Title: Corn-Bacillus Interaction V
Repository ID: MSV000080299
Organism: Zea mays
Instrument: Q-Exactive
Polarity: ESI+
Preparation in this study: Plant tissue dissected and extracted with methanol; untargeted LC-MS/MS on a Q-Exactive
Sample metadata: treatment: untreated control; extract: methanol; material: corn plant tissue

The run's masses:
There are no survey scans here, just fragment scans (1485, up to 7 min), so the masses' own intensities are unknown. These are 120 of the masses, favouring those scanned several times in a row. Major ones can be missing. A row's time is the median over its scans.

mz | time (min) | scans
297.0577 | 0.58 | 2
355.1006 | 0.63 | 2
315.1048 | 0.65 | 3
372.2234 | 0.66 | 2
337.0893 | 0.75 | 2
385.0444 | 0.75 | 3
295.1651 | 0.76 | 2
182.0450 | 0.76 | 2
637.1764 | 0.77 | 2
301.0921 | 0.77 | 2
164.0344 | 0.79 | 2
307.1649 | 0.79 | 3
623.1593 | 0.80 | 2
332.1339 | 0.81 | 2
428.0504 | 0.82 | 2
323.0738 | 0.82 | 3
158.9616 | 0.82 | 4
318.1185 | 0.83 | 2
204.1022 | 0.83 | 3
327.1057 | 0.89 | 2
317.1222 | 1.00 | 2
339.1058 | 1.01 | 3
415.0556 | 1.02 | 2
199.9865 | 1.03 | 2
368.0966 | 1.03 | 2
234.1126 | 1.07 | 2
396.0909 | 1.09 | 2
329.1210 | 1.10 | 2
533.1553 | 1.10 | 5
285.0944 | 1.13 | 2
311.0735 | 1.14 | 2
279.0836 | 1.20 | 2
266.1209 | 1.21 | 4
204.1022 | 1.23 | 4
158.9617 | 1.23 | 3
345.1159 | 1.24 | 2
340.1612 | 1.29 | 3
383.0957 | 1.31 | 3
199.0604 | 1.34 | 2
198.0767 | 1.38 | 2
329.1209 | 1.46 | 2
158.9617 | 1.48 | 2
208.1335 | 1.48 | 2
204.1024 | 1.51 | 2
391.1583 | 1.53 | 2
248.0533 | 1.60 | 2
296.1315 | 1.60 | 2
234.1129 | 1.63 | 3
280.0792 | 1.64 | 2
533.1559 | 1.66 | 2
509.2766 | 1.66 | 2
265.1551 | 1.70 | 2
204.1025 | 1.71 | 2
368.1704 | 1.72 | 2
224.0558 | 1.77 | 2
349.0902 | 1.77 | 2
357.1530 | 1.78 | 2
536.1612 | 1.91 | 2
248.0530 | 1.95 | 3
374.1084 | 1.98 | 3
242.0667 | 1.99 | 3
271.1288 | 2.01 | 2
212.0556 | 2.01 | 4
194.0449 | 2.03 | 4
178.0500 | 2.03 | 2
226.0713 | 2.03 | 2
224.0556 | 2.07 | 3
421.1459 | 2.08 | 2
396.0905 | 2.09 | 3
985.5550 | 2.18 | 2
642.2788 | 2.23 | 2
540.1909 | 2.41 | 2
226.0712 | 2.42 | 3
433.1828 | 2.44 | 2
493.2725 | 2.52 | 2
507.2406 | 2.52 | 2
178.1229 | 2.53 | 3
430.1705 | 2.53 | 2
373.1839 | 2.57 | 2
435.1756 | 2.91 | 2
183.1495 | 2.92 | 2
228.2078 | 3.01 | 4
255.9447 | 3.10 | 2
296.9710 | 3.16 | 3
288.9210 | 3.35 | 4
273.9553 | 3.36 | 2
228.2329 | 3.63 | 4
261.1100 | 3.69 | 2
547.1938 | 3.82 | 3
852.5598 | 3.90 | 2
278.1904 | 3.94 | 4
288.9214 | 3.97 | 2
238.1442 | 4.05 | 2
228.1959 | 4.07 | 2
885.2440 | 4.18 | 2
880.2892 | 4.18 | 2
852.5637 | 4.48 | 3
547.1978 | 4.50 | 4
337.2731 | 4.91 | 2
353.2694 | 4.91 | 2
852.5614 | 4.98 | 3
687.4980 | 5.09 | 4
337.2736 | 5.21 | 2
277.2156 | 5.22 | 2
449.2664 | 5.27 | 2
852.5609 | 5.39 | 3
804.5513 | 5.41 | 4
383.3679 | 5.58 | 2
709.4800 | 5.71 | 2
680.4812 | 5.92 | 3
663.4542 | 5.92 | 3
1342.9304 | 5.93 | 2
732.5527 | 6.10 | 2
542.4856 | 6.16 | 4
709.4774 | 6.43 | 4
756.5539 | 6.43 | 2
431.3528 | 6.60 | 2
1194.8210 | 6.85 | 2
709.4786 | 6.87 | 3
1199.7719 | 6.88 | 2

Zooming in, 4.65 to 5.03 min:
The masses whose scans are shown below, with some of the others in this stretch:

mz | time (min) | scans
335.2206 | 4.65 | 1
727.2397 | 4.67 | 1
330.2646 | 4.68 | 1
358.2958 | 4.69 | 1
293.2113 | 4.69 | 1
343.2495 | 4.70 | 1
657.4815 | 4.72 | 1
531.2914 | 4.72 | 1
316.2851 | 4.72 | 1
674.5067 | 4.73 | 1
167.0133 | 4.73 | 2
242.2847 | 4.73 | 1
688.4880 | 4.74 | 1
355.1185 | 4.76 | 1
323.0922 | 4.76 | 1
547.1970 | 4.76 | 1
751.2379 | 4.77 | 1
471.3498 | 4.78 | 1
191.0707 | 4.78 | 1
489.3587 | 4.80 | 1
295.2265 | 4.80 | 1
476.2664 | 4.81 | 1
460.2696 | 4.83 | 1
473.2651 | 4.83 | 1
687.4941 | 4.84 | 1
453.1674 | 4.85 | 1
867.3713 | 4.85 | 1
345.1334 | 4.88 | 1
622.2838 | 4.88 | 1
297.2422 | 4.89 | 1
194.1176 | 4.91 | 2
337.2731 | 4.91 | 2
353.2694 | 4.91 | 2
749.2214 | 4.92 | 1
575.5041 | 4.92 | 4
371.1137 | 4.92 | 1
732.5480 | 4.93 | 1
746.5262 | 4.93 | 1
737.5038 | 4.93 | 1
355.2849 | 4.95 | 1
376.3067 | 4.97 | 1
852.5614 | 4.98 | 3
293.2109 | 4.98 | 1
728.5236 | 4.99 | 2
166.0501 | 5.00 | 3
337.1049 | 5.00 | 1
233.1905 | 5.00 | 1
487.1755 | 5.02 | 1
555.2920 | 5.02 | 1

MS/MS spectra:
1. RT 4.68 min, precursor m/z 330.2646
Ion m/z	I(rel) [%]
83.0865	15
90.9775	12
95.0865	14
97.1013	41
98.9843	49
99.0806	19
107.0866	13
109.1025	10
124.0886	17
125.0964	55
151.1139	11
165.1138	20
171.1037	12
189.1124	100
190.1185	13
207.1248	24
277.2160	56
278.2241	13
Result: Likely formula C18H32O4 ([M+NH4]+, ion C18H36NO4+).

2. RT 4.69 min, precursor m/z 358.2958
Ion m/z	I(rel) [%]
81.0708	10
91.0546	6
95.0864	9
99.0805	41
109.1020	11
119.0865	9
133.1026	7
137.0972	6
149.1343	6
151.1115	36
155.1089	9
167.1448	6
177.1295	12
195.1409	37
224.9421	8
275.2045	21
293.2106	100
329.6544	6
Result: Best ion formula, uncertain: C20H40NO4+. Much of the strong signal is not assigned to this ion.

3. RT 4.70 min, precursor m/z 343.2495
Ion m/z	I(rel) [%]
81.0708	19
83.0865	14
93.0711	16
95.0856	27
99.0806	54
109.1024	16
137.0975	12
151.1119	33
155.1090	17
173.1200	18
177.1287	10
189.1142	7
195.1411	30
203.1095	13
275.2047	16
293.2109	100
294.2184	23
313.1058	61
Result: Best ion formula, uncertain: C19H35O5+. Another ion of the same compound would help confirm this.

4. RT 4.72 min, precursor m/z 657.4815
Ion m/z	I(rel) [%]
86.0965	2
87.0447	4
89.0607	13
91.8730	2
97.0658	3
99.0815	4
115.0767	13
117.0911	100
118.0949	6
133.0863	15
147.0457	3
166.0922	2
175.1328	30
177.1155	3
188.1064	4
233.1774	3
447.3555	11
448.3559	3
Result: Likely PPG (11), CC(O)COC(C)COC(C)COC(C)COC(C)COC(C)COC(C)COC(C)COC(C)COC(C)COC(C)CO (C33H68O12, [M+H]+). A better scan would help confirm this.
Possible structures for C33H68O12 [M+H]+ (probability): PPG (11), CC(O)COC(C)COC(C)COC(C)COC(C)COC(C)COC(C)COC(C)COC(C)COC(C)COC(C)CO: 0.78 | not listed: 0.22

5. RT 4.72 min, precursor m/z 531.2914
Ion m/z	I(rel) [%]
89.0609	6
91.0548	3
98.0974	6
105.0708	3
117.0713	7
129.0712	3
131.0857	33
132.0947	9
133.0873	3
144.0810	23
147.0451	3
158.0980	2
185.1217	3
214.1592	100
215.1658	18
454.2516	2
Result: By mass alone: 144.0810 C10H10N+, 131.0857 C10H11+. No formula scored well. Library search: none.

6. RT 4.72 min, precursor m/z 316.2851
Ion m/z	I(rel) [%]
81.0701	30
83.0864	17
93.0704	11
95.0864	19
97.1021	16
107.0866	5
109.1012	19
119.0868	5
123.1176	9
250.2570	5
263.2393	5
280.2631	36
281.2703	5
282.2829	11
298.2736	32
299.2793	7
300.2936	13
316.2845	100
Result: Losses from the precursor: H2O to 298.2736, 2 H2O to 280.2631. Likely formula C18H37NO3 ([M+H]+, ion C18H38NO3+).

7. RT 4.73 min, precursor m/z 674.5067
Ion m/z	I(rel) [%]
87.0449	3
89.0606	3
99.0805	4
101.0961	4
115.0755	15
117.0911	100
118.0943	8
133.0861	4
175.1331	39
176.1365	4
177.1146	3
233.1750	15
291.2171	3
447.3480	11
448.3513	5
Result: Elutes with scan 4, and the two masses fit one molecule, C33H68O12, as [M+H]+ there and [M+NH4]+ here. Likely PPG (11), CC(O)COC(C)COC(C)COC(C)COC(C)COC(C)COC(C)COC(C)COC(C)COC(C)COC(C)CO (C33H68O12, [M+NH4]+).
Possible structures for C33H68O12 [M+NH4]+ (probability): PPG (11), CC(O)COC(C)COC(C)COC(C)COC(C)COC(C)COC(C)COC(C)COC(C)COC(C)COC(C)CO: 0.70 | not listed: 0.30

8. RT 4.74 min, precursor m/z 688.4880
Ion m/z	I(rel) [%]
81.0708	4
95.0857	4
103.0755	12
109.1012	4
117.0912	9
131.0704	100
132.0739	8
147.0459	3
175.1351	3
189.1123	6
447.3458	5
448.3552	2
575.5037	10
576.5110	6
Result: Likely formula C33H66O13 ([M+NH4]+, ion C33H70NO13+). A better scan would help confirm this.
Possible structures for C33H66O13 [M+NH4]+ (probability): CC(O)COC(C)COC(C)COC(C)COC(C)COC(C)COC(C)COC(C)COC(C)COC(C)COC(C)C(=O)O (in silico): 0.09 | CC(O)COC(C)COC(C)COC(C)COC(C)COC(C)COC(C)COC(C)COC(C)COC(C)COCCC(=O)O: 0.04 | not listed: 0.87

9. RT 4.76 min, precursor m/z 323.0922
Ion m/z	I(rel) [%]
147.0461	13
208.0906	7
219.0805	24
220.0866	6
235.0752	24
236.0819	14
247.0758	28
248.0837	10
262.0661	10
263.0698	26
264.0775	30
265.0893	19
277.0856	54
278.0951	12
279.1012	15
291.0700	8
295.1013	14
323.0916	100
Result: Losses from the precursor: CO2 to 279.1012, CH2O2 to 277.0856, C2H4O2 to 263.0698. Likely formula C19H14O5 ([M+H]+, ion C19H15O5+).

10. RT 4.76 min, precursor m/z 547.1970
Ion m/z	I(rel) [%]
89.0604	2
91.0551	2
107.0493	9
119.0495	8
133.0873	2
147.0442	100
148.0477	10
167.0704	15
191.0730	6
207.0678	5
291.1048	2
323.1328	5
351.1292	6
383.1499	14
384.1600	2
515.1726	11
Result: Likely formula C31H30O9 ([M+H]+, ion C31H31O9+).

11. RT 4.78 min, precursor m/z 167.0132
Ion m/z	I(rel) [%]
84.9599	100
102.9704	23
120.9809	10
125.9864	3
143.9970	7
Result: Reads as inorganic or metal-containing ion.

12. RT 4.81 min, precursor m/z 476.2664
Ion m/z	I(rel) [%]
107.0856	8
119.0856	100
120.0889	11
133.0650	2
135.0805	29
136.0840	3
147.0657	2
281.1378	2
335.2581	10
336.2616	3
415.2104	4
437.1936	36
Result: By mass alone: 135.0805 C9H11O+, 119.0856 C9H11+, 107.0856 C8H11+. No formula scored well. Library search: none.

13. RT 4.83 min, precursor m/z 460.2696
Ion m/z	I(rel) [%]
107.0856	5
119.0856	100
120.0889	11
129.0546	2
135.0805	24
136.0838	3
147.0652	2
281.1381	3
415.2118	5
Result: Likely formula C26H34O6 ([M+NH4]+, ion C26H38NO6+). A better scan would help confirm this.

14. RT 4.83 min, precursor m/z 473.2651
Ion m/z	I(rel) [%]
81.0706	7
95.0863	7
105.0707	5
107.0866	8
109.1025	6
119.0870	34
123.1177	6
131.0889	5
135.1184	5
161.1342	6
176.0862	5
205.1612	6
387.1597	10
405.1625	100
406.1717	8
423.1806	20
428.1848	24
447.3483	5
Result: The ion is C22H43NaO7P+. Another ion of the same compound would help confirm this. Much of the strong signal is not assigned to this ion.

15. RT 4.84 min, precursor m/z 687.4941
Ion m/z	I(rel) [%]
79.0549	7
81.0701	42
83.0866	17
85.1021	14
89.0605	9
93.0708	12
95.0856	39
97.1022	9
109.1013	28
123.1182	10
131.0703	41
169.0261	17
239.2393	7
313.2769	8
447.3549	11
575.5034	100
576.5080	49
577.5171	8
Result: Likely formula C38H71O8P ([M+H]+, ion C38H72O8P+). A better scan would help confirm this.
Possible structures for C38H71O8P [M+H]+ (probability): CCCCCC=CCC=CCCCCCCCC(=O)OC(COC(=O)CCCCCCCCCCCCCCC)COP(=O)(O)OC: 0.13 | CCCCCC=CCC=CCCCCCCCCCC(=O)OC(COC(=O)CCCCCCCCCCCCC)COP(=O)(O)OC: 0.05 | CCCCCCC=CCC=CCCCCCCCCCC(=O)OC(COC(=O)CCCCCCCCCCCC)COP(=O)(O)OC: 0.05 | CCCCCC=CCC=CCCCCCCCCCCCC(=O)OC(COC(=O)CCCCCCCCCCC)COP(=O)(O)OC: 0.03 | not listed: 0.74

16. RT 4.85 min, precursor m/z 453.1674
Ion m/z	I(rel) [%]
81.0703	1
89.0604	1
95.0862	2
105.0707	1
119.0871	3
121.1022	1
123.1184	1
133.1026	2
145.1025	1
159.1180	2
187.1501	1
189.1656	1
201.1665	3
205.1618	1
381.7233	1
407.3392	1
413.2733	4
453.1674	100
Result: By mass alone: 95.0862 C7H11+, 89.0604 C4H9O2+, 81.0703 C6H9+. Commonly read as 89.0604 (polyethylene glycol unit), though other structures fit. No formula scored well. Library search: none.

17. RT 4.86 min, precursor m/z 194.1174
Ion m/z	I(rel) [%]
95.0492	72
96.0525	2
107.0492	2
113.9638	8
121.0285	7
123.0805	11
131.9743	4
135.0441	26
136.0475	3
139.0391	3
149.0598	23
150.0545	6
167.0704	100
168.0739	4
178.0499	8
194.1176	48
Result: Losses from the precursor: C2H7N to 149.0598, C3H9N to 135.0441. The ion is C11H16NO2+.

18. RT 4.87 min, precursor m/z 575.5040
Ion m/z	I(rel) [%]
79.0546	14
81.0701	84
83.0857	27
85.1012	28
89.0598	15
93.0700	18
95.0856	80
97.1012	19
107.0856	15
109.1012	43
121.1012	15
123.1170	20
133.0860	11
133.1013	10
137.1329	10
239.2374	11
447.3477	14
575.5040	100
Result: Best ion formula, uncertain: C37H67O4+. The call may need more than this one scan.

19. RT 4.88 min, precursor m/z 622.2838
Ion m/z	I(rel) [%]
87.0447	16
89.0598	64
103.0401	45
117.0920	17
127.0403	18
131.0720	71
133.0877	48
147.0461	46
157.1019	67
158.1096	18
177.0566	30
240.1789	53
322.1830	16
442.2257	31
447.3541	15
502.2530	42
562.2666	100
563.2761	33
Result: By mass alone: 157.1019 C12H13+, 89.0598 C4H9O2+, 87.0447 C4H7O2+. Commonly read as 89.0598 (polyethylene glycol unit), though other structures fit. No formula scored well. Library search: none.

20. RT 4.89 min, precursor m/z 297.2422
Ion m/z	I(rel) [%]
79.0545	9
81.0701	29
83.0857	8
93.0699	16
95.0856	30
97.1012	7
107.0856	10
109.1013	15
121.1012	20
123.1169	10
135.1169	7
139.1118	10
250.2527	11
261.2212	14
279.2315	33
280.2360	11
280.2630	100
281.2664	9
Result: Losses from the precursor: H2O to 279.2315, 2 H2O to 261.2212. The ion is C18H33O3+.

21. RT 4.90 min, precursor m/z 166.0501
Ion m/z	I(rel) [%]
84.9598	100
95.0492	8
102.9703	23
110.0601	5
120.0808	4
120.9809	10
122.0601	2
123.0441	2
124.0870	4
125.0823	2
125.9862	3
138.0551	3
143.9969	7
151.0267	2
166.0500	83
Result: Likely calcium adduct ion: CaC2H12N3O3+.

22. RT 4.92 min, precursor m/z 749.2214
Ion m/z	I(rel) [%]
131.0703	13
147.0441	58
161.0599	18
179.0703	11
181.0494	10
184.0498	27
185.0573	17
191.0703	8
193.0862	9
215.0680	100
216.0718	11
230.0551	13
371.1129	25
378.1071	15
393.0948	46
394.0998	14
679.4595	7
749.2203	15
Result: Likely formula C40H38O13 ([M+Na]+, ion C40H38NaO13+).

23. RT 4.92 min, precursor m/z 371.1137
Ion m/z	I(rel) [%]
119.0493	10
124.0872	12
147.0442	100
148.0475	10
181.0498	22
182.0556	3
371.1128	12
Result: Likely formula C20H18O7 ([M+H]+, ion C20H19O7+).
Possible structures for C20H18O7 [M+H]+ (probability): COc1cc(C=CC(=O)OC(=O)C=Cc2ccc(O)cc2)cc(OC)c1O: 0.11 | COc1cc(C=CC(=O)Oc2ccc(C=CC(=O)O)cc2)cc(OC)c1O (in silico): 0.05 | COc1cc(C=CC(=O)O)cc(OC)c1OC(=O)C=Cc1ccc(O)cc1 (in silico): 0.03 | not listed: 0.81

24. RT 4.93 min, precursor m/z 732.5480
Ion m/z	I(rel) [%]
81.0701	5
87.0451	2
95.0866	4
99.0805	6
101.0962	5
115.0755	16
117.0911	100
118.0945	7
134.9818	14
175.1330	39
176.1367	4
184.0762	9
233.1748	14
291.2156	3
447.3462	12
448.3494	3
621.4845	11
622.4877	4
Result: Tentatively PPG (12), CC(O)COC(C)COC(C)COC(C)COC(C)COC(C)COC(C)COC(C)COC(C)COC(C)COC(C)COC(C)CO (C36H74O13, [M+NH4]+).
Possible structures for C36H74O13 [M+NH4]+ (probability): PPG (12), CC(O)COC(C)COC(C)COC(C)COC(C)COC(C)COC(C)COC(C)COC(C)COC(C)COC(C)COC(C)CO: 0.68 | OCCCOCCCOCCCOCCCOCCCOCCCOCCCOCCCOCCCOCCCOCCCOCCCO: 0.05 | not listed: 0.27

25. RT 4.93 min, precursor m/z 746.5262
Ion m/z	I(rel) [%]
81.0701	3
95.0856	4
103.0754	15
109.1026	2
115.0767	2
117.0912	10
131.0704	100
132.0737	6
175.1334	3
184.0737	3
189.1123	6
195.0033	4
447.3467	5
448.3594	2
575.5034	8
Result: Likely formula C36H72O14 ([M+NH4]+, ion C36H76NO14+).
Possible structures for C36H72O14 [M+NH4]+ (probability): CC(O)COC(C)COC(C)COC(C)COC(C)COC(C)COC(C)COC(C)COC(C)COC(C)COC(C)COC(C)C(=O)O (in silico): 0.10 | CC(O)COC(C)COC(C)COC(C)COC(C)COC(C)COC(C)COC(C)COC(C)COC(C)COC(C)COCCC(=O)O: 0.05 | not listed: 0.85

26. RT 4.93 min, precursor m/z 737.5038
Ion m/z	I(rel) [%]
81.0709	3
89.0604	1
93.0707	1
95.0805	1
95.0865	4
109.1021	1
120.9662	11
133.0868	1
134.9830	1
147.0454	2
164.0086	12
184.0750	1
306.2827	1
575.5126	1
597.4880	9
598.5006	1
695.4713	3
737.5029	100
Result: Elutes with scan 24, and the two masses fit one molecule, C36H74O13, as [M+NH4]+ there and [M+Na]+ here. So this ion is probably C36H74NaO13+.

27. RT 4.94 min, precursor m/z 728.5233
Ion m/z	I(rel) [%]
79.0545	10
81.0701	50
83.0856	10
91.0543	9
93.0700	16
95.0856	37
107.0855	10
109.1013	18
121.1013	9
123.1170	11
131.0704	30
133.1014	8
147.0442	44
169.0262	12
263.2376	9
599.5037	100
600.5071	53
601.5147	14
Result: [M+NH4]+ of C40H71O8P; probably CCCCCC=CCC=CCCCCCCCC(=O)OCC(COP(=O)(O)OC)OC(=O)CCCCCCCC=CCC=CCCCCC or a near isomer.

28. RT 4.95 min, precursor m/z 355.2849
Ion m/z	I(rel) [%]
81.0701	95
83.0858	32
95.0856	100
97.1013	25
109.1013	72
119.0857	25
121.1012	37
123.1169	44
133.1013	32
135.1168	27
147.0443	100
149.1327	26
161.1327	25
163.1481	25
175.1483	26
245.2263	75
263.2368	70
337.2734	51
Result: Losses from the precursor: H2O to 337.2734. The ion is C21H39O4+. Class: Fatty Acyls.

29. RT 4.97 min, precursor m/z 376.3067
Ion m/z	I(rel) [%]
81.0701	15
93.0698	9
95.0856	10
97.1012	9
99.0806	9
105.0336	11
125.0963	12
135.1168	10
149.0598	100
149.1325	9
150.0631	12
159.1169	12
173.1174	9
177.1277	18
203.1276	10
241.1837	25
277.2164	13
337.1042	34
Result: Likely formula C20H38O5 ([M+NH4]+, ion C20H42NO5+). A better scan would help confirm this.

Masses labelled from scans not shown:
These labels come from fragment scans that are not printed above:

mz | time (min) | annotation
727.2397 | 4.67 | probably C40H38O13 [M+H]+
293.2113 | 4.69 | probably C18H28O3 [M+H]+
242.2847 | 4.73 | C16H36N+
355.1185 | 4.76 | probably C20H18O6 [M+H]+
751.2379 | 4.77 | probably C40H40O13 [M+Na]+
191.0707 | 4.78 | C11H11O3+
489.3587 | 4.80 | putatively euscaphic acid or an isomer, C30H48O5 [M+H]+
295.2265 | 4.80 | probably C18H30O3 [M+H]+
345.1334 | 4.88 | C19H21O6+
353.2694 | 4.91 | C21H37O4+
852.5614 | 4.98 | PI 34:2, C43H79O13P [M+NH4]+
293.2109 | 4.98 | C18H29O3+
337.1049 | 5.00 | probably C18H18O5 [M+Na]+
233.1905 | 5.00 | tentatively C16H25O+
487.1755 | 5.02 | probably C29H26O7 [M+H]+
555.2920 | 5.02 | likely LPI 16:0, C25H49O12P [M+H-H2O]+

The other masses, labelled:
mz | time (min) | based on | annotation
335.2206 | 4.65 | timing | probably [M+Na]+ of the molecule that gives 330.2646 (C18H32O4)
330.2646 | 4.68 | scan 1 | probably C18H32O4 [M+NH4]+
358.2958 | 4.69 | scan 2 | tentatively C20H40NO4+ (the spectrum may be mixed)
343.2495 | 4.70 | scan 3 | tentatively C19H35O5+
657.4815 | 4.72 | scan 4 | likely PPG (11), C33H68O12 [M+H]+, usually a lab contaminant
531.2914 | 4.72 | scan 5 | unknown
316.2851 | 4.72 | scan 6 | probably C18H37NO3 [M+H]+
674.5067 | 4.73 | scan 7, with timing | probably [M+NH4]+ of the molecule that gives 657.4815 (likely PPG (11)), usually a lab contaminant
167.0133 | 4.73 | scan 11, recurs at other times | probably an inorganic or metal-containing ion (perhaps background, or a peak's tail)
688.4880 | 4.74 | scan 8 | probably C33H66O13 [M+NH4]+
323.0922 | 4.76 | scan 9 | probably C19H14O5 [M+H]+
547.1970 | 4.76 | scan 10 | probably C31H30O9 [M+H]+
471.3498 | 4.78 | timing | probably [M+H-H2O]+ of the molecule that gives 489.3587 (putatively euscaphic acid or an isomer)
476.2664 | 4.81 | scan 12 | unknown
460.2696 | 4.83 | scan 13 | probably C26H34O6 [M+NH4]+
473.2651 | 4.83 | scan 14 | probably C22H43NaO7P+ (the spectrum may be mixed)
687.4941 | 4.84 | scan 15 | probably C38H71O8P [M+H]+
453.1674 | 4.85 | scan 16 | unknown
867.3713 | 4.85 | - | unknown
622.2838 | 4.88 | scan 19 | unknown
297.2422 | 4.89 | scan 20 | C18H33O3+
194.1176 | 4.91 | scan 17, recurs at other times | C11H16NO2+ (perhaps background, or a peak's tail)
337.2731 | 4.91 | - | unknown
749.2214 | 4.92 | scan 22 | probably C40H38O13 [M+Na]+
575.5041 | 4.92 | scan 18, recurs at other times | tentatively C37H67O4+ (perhaps background, or a peak's tail)
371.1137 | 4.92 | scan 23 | probably C20H18O7 [M+H]+
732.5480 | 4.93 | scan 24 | tentatively PPG (12), C36H74O13 [M+NH4]+, usually a lab contaminant
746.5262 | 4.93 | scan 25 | probably C36H72O14 [M+NH4]+
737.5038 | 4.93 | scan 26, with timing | probably [M+Na]+ of the molecule that gives 732.5480 (tentatively PPG (12)), usually a lab contaminant
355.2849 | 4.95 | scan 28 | C21H39O4+
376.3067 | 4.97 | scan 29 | probably C20H38O5 [M+NH4]+
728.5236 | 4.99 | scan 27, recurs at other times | likely CCCCCC=CCC=CCCCCCCCC(=O)OCC(COP(=O)(O)OC)OC(=O)CCCCCCCC=CCC=CCCCCC or an isomer, C40H71O8P [M+NH4]+ (perhaps background, or a peak's tail)
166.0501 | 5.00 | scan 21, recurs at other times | probably a calcium adduct ion (perhaps background, or a peak's tail)

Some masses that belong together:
- At 4.68 min, 2 masses probably come from one molecule, C18H32O4: 330.2646 [M+NH4]+ and 335.2206 [M+Na]+.
- At 4.72 min, 2 masses probably come from one molecule, likely PPG (11) (C33H68O12), usually a lab contaminant: 657.4815 [M+H]+ and 674.5067 [M+NH4]+.
- At 4.80 min, 2 masses probably come from one molecule, putatively euscaphic acid or an isomer (C30H48O5): 489.3587 [M+H]+ and 471.3498 [M+H-H2O]+.
- At 4.93 min, 2 masses probably come from one molecule, tentatively PPG (12) (C36H74O13), usually a lab contaminant: 732.5480 [M+NH4]+ and 737.5038 [M+Na]+.